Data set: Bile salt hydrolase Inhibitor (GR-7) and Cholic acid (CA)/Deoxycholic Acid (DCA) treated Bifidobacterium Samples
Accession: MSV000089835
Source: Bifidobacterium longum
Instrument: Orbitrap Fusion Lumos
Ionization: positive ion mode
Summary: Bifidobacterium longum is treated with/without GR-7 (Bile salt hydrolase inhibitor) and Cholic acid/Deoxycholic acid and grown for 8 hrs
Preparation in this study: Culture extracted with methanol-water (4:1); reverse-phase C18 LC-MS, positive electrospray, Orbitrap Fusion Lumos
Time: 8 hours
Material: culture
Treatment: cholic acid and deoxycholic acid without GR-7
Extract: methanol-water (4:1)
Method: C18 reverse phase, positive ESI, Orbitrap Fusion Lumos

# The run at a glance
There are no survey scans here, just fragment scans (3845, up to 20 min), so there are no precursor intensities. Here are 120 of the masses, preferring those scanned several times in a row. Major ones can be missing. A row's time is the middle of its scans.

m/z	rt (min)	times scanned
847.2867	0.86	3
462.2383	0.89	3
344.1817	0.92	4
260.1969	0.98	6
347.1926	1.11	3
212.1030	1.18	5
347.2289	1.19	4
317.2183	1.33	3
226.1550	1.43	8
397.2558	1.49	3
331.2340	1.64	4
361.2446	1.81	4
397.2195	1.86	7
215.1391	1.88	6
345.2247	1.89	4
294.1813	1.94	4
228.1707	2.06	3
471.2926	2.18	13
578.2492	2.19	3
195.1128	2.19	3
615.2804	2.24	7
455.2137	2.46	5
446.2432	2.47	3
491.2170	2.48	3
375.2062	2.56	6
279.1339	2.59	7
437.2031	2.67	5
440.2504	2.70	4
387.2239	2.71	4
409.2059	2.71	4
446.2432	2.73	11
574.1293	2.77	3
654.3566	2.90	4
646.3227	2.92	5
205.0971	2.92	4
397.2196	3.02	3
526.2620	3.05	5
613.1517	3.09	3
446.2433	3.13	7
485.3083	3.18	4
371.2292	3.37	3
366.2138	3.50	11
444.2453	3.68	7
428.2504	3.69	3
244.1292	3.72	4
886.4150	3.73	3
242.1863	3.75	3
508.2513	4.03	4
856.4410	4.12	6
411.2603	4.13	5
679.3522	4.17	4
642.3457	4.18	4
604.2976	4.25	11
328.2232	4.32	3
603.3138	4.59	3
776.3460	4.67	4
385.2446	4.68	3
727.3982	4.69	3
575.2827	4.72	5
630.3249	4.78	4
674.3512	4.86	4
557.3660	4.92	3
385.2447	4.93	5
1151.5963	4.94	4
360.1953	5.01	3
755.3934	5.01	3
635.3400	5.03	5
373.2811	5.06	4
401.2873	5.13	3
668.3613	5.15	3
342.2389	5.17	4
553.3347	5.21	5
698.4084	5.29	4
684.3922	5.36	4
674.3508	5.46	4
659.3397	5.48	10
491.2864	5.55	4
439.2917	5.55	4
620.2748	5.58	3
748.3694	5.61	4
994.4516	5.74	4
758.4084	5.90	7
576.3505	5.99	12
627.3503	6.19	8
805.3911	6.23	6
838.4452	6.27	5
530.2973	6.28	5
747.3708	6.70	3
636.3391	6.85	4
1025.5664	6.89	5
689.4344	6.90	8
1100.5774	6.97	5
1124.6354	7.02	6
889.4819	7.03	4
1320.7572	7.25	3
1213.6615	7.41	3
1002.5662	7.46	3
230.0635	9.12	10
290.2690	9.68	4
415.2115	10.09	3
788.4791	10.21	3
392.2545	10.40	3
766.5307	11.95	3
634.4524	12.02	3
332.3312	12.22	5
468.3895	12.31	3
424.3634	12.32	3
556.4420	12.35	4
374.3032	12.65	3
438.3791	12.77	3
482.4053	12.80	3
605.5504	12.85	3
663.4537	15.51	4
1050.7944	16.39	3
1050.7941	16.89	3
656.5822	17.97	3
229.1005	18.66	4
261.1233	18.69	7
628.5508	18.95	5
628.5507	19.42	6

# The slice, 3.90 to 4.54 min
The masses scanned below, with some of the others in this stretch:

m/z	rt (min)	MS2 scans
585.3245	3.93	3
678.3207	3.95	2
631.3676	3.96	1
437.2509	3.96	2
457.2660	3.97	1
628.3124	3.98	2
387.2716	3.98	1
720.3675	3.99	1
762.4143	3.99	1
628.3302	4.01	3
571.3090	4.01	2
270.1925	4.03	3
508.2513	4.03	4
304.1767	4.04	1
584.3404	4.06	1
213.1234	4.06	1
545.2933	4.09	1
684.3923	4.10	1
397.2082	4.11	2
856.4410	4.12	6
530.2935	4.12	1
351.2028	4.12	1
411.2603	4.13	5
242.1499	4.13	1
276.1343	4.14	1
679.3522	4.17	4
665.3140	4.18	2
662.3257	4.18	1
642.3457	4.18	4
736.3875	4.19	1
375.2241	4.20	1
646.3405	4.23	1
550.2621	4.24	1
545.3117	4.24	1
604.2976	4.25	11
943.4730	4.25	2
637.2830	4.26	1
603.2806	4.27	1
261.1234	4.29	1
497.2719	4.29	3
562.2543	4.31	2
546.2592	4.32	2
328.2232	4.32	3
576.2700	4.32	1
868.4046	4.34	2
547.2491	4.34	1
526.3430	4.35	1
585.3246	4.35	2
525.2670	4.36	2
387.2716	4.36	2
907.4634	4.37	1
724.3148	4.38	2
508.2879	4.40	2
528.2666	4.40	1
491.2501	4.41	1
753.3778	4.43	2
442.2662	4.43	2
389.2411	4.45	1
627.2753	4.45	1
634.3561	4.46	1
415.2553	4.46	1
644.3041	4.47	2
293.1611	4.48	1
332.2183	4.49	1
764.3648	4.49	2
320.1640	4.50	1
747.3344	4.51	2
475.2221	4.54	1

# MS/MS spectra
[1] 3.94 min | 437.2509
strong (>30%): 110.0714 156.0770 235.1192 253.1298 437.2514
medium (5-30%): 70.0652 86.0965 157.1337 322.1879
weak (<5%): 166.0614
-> Likely formula C20H32N6O5 ([M+H]+, ion C20H33N6O5+). Class: Polypeptides.
Possible structures for C20H32N6O5 [M+H]+ (probability):
8% CCC(C)C(NC(=O)C(C)N)C(=O)N1CCCC1C(=O)NC(Cc1cnc[nH]1)C(=O)O (in silico)
7% CC(C)CC(NC(=O)C(C)N)C(=O)N1CCCC1C(=O)NC(Cc1cnc[nH]1)C(=O)O (in silico)
85% other

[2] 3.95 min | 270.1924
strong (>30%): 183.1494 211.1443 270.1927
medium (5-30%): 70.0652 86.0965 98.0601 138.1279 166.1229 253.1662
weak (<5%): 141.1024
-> Likely formula C12H23N5O2 ([M+H]+, ion C12H24N5O2+). Class: Carboxylic acids and derivatives.
Possible structures for C12H23N5O2 [M+H]+ (probability):
44% cyclo(L-Leu-Arg), CC(C)CC1NC(=O)C(CCCNC(=N)N)NC1=O
7% CCC(C)C1NC(=O)C(CCCNC(=N)N)NC1=O (in silico)
49% other

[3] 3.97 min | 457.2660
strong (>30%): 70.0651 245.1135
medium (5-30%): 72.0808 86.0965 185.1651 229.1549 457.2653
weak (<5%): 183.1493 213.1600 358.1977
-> Likely formula C21H36N4O7 ([M+H]+, ion C21H37N4O7+). Class: Polypeptides.

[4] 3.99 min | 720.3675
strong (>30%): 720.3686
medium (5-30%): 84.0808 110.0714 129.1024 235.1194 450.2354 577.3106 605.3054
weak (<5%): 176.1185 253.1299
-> Likely formula C32H49N9O10 ([M+H]+, ion C32H50N9O10+). Class: Polypeptides.

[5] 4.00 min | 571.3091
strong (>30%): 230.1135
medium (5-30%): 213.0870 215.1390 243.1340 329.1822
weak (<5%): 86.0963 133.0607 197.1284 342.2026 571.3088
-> Likely formula C25H42N6O9 ([M+H]+, ion C25H43N6O9+). Class: Polypeptides.
Possible structures for C25H42N6O9 [M+H]+ (probability):
49% CCC(C)C(NC(=O)C(N)CCC(=O)O)C(=O)NC(C(=O)N1CCCC1C(=O)NC(CC(N)=O)C(=O)O)C(C)C
51% other

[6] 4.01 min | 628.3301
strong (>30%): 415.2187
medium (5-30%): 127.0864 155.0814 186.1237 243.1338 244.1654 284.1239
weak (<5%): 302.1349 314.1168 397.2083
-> Likely formula C27H45N7O10 ([M+H]+, ion C27H46N7O10+).
Possible structures for C27H45N7O10 [M+H]+ (probability):
8% CCC(C)C(NC(=O)C(CCC(=O)O)NC(=O)CNC(=O)C1CCCN1C(=O)C(NC(=O)C(N)CC(N)=O)C(C)C)C(=O)O (in silico)
3% CC(C)CC(NC(=O)C(CCC(=O)O)NC(=O)CNC(=O)C1CCCN1C(=O)C(NC(=O)C(N)CC(N)=O)C(C)C)C(=O)O (in silico)
89% other

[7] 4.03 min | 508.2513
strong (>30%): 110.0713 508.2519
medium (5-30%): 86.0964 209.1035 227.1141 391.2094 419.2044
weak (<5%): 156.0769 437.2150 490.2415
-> Likely formula C22H33N7O7 ([M+H]+, ion C22H34N7O7+). Class: Polypeptides.
Possible structures for C22H33N7O7 [M+H]+ (probability):
21% CCC(C)C(NC(=O)CNC(=O)C1CCC(=O)N1)C(=O)NC(Cc1cnc[nH]1)C(=O)NC(C)C(=O)O (in silico)
79% other

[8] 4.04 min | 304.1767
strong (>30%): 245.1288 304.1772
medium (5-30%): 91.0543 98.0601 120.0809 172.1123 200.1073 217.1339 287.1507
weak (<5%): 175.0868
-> Composition C15H22N5O2+; not identified further. Class: Carboxylic acids and derivatives.

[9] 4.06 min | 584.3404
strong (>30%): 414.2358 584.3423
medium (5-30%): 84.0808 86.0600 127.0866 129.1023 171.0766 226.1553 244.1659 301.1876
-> Likely formula C26H45N7O8 ([M+H]+, ion C26H46N7O8+).

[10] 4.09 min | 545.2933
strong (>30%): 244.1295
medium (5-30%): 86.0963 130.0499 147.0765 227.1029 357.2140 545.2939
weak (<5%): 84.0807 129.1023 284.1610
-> Likely formula C23H40N6O9 ([M+H]+, ion C23H41N6O9+). Class: Polypeptides.

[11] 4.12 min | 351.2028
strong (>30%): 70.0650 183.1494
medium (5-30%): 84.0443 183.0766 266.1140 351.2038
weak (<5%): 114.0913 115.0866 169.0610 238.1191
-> Composition C17H27N4O4+; not identified further. Class: Carboxylic acids and derivatives.

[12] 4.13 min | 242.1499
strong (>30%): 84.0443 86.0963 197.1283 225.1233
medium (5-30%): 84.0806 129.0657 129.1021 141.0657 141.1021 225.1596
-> Neutral losses: NH3 to 225.1233, CH3NO to 197.1283. [M+H]+ of C11H19N3O3; a weak lead is CC(C)CC1NC(=O)C(CCC(N)=O)NC1=O or something close to it. Class: Carboxylic acids and derivatives.

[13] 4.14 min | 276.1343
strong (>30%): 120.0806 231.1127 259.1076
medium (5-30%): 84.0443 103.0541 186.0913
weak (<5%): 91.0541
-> Composition C14H18N3O3+; not identified further. Class: Carboxylic acids and derivatives.

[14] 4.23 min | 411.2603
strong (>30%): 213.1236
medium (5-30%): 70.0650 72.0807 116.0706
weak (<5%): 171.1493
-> Likely CC(C)C(N)C(=O)NC(C(=O)N1CCCC1C(=O)N1CCCC1C(=O)O)C(C)C or a close isomer (C20H34N4O5, [M+H]+). Class: Polypeptides.

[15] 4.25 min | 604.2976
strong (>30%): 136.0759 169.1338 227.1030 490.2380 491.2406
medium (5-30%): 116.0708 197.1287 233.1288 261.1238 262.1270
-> Likely beta-casochemotide-1, CC(C)C(NC(=O)C1CCCN1C(=O)C(N)Cc1ccc(O)cc1)C(=O)NC(CCC(=O)O)C(=O)N1CCCC1C(=O)O or a close isomer (C29H41N5O9, [M+H]+). Class: Polypeptides.

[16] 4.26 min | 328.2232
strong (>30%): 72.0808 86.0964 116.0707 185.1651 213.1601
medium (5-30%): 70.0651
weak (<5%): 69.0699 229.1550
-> Likely formula C16H29N3O4 ([M+H]+, ion C16H30N3O4+). Class: Carboxylic acids and derivatives.
Possible structures for C16H29N3O4 [M+H]+ (probability):
10% Ile-Val-Pro, CCC(C)C(N)C(=O)NC(C(=O)N1CCCC1C(=O)O)C(C)C
8% Val-Ile-Pro, CCC(C)C(NC(=O)C(N)C(C)C)C(=O)N1CCCC1C(=O)O
6% Leu-Val-Pro, CC(C)CC(N)C(=O)NC(C(=O)N1CCCC1C(=O)O)C(C)C
4% Val-Leu-Pro, CC(C)CC(NC(=O)C(N)C(C)C)C(=O)N1CCCC1C(=O)O
72% other

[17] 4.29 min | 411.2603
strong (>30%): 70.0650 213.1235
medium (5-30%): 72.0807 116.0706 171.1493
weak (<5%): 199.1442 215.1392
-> Likely CC(C)C(N)C(=O)NC(C(=O)N1CCCC1C(=O)N1CCCC1C(=O)O)C(C)C or a close isomer (C20H34N4O5, [M+H]+). Class: Polypeptides.

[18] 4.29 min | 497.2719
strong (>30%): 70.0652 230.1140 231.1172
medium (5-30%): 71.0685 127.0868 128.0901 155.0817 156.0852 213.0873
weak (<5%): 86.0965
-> [M+H]+ of C22H36N6O7; a weak lead is CCC(C)C(NC(=O)C1CCCN1C(=O)CN)C(=O)N1CCCC1C(=O)NC(CC(N)=O)C(=O)O or something close to it. Class: Polypeptides.

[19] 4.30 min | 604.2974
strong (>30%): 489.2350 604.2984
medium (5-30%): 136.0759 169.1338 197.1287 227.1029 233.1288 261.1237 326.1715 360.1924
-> Likely beta-casochemotide-1, CC(C)C(NC(=O)C1CCCN1C(=O)C(N)Cc1ccc(O)cc1)C(=O)NC(CCC(=O)O)C(=O)N1CCCC1C(=O)O or a close isomer (C29H41N5O9, [M+H]+). Class: Polypeptides.

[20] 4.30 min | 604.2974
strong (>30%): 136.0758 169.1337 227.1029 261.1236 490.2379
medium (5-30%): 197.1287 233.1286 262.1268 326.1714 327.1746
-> Composition C29H42N5O9+; not identified further. Class: Polypeptides.

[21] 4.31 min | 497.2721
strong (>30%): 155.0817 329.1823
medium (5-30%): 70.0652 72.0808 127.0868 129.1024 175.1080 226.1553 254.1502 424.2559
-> Tentative composition C22H37N6O7+.

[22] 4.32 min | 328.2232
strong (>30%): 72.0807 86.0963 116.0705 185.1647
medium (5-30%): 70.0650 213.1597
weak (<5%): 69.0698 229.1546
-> Likely formula C16H29N3O4 ([M+H]+, ion C16H30N3O4+). Class: Carboxylic acids and derivatives.
Possible structures for C16H29N3O4 [M+H]+ (probability):
10% Ile-Val-Pro, CCC(C)C(N)C(=O)NC(C(=O)N1CCCC1C(=O)O)C(C)C
8% Val-Ile-Pro, CCC(C)C(NC(=O)C(N)C(C)C)C(=O)N1CCCC1C(=O)O
6% Leu-Val-Pro, CC(C)CC(N)C(=O)NC(C(=O)N1CCCC1C(=O)O)C(C)C
4% Val-Leu-Pro, CC(C)CC(NC(=O)C(N)C(C)C)C(=O)N1CCCC1C(=O)O
72% other

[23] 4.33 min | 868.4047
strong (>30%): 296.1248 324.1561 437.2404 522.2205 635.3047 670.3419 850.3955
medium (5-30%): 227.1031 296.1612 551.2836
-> Tentative composition C37H58N9O15+.

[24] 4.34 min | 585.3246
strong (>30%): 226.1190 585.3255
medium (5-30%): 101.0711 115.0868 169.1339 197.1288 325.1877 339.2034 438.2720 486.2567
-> [M+H]+ of C26H44N6O9; a weak lead is CC(C)CC(NC(=O)C(CCC(N)=O)NC(=O)C1CCCN1C(=O)C(N)C(C)C)C(=O)NC(CCC(=O)O)C(=O)O or something close to it. Class: Polypeptides.
Possible structures for C26H44N6O9 [M+H]+ (probability):
22% CC(C)CC(NC(=O)C(CCC(N)=O)NC(=O)C1CCCN1C(=O)C(N)C(C)C)C(=O)NC(CCC(=O)O)C(=O)O
4% CCC(C)C(NC(=O)C(CCC(N)=O)NC(=O)C1CCCN1C(=O)C(N)C(C)C)C(=O)NC(CCC(=O)O)C(=O)O (in silico)
74% other

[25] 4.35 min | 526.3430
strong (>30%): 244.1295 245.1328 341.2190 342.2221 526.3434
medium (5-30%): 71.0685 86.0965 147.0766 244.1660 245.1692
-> Likely formula C25H44N6O6 ([M+H]+, ion C25H45N6O6+). Class: Polypeptides. What was isolated is the M+1 isotope of that ion.

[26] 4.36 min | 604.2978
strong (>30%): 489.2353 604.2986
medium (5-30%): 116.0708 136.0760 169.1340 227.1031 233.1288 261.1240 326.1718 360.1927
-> Likely beta-casochemotide-1, CC(C)C(NC(=O)C1CCCN1C(=O)C(N)Cc1ccc(O)cc1)C(=O)NC(CCC(=O)O)C(=O)N1CCCC1C(=O)O or a close isomer (C29H41N5O9, [M+H]+). Class: Polypeptides.

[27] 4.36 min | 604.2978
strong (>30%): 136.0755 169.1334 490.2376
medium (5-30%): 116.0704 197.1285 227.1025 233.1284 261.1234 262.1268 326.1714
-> Composition C29H42N5O9+; not identified further. Class: Polypeptides.

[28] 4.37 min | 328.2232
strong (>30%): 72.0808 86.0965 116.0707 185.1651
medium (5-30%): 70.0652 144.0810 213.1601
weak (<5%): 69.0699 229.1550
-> Likely formula C16H29N3O4 ([M+H]+, ion C16H30N3O4+). Class: Carboxylic acids and derivatives.
Possible structures for C16H29N3O4 [M+H]+ (probability):
10% Ile-Val-Pro, CCC(C)C(N)C(=O)NC(C(=O)N1CCCC1C(=O)O)C(C)C
8% Val-Ile-Pro, CCC(C)C(NC(=O)C(N)C(C)C)C(=O)N1CCCC1C(=O)O
6% Leu-Val-Pro, CC(C)CC(N)C(=O)NC(C(=O)N1CCCC1C(=O)O)C(C)C
4% Val-Leu-Pro, CC(C)CC(NC(=O)C(N)C(C)C)C(=O)N1CCCC1C(=O)O
72% other

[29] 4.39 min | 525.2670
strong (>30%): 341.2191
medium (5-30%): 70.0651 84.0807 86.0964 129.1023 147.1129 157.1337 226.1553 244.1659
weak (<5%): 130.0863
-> Likely formula C23H36N6O8 ([M+H]+, ion C23H37N6O8+). Class: Polypeptides. This scan alone may not settle the call.
Possible structures for C23H36N6O8 [M+H]+ (probability):
7% CC(C)CC(NC(=O)CNC(=O)C1CCC(=O)N1)C(=O)N1CCCC1C(=O)NC(CCC(N)=O)C(=O)O (in silico)
4% CCC(C)C(NC(=O)CNC(=O)C1CCC(=O)N1)C(=O)N1CCCC1C(=O)NC(CCC(N)=O)C(=O)O (in silico)
89% other

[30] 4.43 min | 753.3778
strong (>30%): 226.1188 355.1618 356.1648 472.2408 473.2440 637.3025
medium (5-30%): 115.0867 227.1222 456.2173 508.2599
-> Likely formula C33H52N8O12 ([M+H]+, ion C33H53N8O12+).

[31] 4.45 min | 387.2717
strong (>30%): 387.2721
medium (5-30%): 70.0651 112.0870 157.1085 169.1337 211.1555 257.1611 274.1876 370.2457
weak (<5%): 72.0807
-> Neutral losses: NH3 to 370.2457. [M+H]+ of C17H34N6O4; a weak lead is Arg-Val-Ile, CCC(C)C(NC(=O)C(NC(=O)C(N)CCCN=C(N)N)C(C)C)C(=O)O or something close to it. Class: Polypeptides.
Possible structures for C17H34N6O4 [M+H]+ (probability):
17% Arg-Val-Ile, CCC(C)C(NC(=O)C(NC(=O)C(N)CCCN=C(N)N)C(C)C)C(=O)O
5% Arg-Val-Leu, CC(C)CC(NC(=O)C(NC(=O)C(N)CCCN=C(N)N)C(C)C)C(=O)O
78% other

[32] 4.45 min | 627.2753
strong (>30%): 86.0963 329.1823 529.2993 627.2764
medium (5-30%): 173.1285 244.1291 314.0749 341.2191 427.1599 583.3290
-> Neutral losses: H3PO4 to 529.2993. Likely formula C23H43N6O12P ([M+H]+, ion C23H44N6O12P+). Class: Carboxylic acids and derivatives.

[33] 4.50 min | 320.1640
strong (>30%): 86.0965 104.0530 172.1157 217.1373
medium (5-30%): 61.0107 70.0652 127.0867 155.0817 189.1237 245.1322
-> Neutral losses: C2H5NO2 to 245.1322. [M+H]+ of C13H25N3O4S; a weak lead is Met-Leu-Gly, CSCCC(N)C(=O)NC(CC(C)C)C(=O)NCC(=O)O or something close to it. Class: Carboxylic acids and derivatives.
Possible structures for C13H25N3O4S [M+H]+ (probability):
18% Met-Leu-Gly, CSCCC(N)C(=O)NC(CC(C)C)C(=O)NCC(=O)O
11% Met-Ile-Gly, CCC(C)C(NC(=O)C(N)CCSC)C(=O)NCC(=O)O
71% other

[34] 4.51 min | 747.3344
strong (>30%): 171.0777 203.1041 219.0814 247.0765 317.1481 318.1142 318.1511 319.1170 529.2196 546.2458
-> Likely formula C30H50N8O12S ([M+H]+, ion C30H51N8O12S+). This scan alone may not settle the call.

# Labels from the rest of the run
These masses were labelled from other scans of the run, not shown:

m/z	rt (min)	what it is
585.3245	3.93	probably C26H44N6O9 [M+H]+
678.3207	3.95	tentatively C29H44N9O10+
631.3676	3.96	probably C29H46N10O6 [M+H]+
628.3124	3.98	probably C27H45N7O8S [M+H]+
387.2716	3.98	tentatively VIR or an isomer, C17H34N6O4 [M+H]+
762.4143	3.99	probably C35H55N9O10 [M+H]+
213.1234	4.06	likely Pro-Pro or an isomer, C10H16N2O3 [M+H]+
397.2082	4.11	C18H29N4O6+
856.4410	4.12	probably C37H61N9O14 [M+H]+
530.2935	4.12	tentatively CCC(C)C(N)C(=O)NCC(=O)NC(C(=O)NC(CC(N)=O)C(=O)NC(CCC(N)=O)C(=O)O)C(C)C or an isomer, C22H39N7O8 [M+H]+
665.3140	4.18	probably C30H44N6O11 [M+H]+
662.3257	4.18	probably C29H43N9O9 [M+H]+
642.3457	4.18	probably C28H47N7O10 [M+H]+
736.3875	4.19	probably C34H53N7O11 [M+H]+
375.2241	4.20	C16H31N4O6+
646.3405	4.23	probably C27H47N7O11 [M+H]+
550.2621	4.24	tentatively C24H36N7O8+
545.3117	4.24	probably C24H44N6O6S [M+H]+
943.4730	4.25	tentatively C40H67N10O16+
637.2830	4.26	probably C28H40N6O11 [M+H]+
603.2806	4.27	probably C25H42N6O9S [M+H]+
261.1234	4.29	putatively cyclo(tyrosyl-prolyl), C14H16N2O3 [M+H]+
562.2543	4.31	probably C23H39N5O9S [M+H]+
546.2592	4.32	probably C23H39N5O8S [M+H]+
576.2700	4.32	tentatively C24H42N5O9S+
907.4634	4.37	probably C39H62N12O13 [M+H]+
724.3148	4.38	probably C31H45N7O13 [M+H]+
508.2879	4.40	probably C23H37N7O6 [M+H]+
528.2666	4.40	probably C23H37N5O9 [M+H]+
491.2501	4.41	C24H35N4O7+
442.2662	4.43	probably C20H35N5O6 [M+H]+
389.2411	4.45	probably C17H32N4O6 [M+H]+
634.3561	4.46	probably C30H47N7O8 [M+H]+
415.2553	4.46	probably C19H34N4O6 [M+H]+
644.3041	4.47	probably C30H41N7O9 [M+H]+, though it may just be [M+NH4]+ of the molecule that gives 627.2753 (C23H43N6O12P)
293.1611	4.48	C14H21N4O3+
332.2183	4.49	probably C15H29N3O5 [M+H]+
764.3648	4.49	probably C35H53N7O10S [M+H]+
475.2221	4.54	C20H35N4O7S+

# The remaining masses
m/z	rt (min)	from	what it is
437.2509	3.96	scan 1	probably C20H32N6O5 [M+H]+
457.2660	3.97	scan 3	probably C21H36N4O7 [M+H]+
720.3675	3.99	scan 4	probably C32H49N9O10 [M+H]+
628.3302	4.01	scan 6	probably C27H45N7O10 [M+H]+
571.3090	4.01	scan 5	probably C25H42N6O9 [M+H]+
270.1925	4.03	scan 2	probably C12H23N5O2 [M+H]+
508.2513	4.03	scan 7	probably C22H33N7O7 [M+H]+
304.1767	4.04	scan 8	C15H22N5O2+
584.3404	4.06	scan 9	probably C26H45N7O8 [M+H]+
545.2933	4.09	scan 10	probably C23H40N6O9 [M+H]+
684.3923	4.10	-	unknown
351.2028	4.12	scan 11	C17H27N4O4+
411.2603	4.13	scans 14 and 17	likely CC(C)C(N)C(=O)NC(C(=O)N1CCCC1C(=O)N1CCCC1C(=O)O)C(C)C or an isomer, C20H34N4O5 [M+H]+
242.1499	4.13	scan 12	tentatively CC(C)CC1NC(=O)C(CCC(N)=O)NC1=O or an isomer, C11H19N3O3 [M+H]+
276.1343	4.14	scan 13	C14H18N3O3+
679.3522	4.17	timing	probably [M+NH4]+ of the molecule that gives 662.3257 (C29H43N9O9)
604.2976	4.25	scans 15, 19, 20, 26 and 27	likely beta-casochemotide-1 or an isomer, C29H41N5O9 [M+H]+
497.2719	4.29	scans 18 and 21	tentatively CCC(C)C(NC(=O)C1CCCN1C(=O)CN)C(=O)N1CCCC1C(=O)NC(CC(N)=O)C(=O)O or an isomer, C22H36N6O7 [M+H]+
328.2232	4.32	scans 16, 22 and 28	probably C16H29N3O4 [M+H]+
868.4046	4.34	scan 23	tentatively C37H58N9O15+
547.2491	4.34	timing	probably [M+Na]+ of the molecule that gives 525.2670 (C23H36N6O8)
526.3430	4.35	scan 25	perhaps an isotope peak of C25H45N6O6+
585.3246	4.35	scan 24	tentatively CC(C)CC(NC(=O)C(CCC(N)=O)NC(=O)C1CCCN1C(=O)C(N)C(C)C)C(=O)NC(CCC(=O)O)C(=O)O or an isomer, C26H44N6O9 [M+H]+
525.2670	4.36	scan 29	probably C23H36N6O8 [M+H]+
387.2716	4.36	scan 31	tentatively Arg-Val-Ile or an isomer, C17H34N6O4 [M+H]+
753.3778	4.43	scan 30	probably C33H52N8O12 [M+H]+
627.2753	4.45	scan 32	probably C23H43N6O12P [M+H]+
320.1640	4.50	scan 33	tentatively Met-Leu-Gly or an isomer, C13H25N3O4S [M+H]+
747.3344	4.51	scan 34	probably C30H50N8O12S [M+H]+

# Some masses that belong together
- At 4.18 min, 2 masses probably come from one molecule, C29H43N9O9: 662.3257 [M+H]+ and 679.3522 [M+NH4]+.
- At 4.36 min, 2 masses probably come from one molecule, C23H36N6O8: 525.2670 [M+H]+ and 547.2491 [M+Na]+.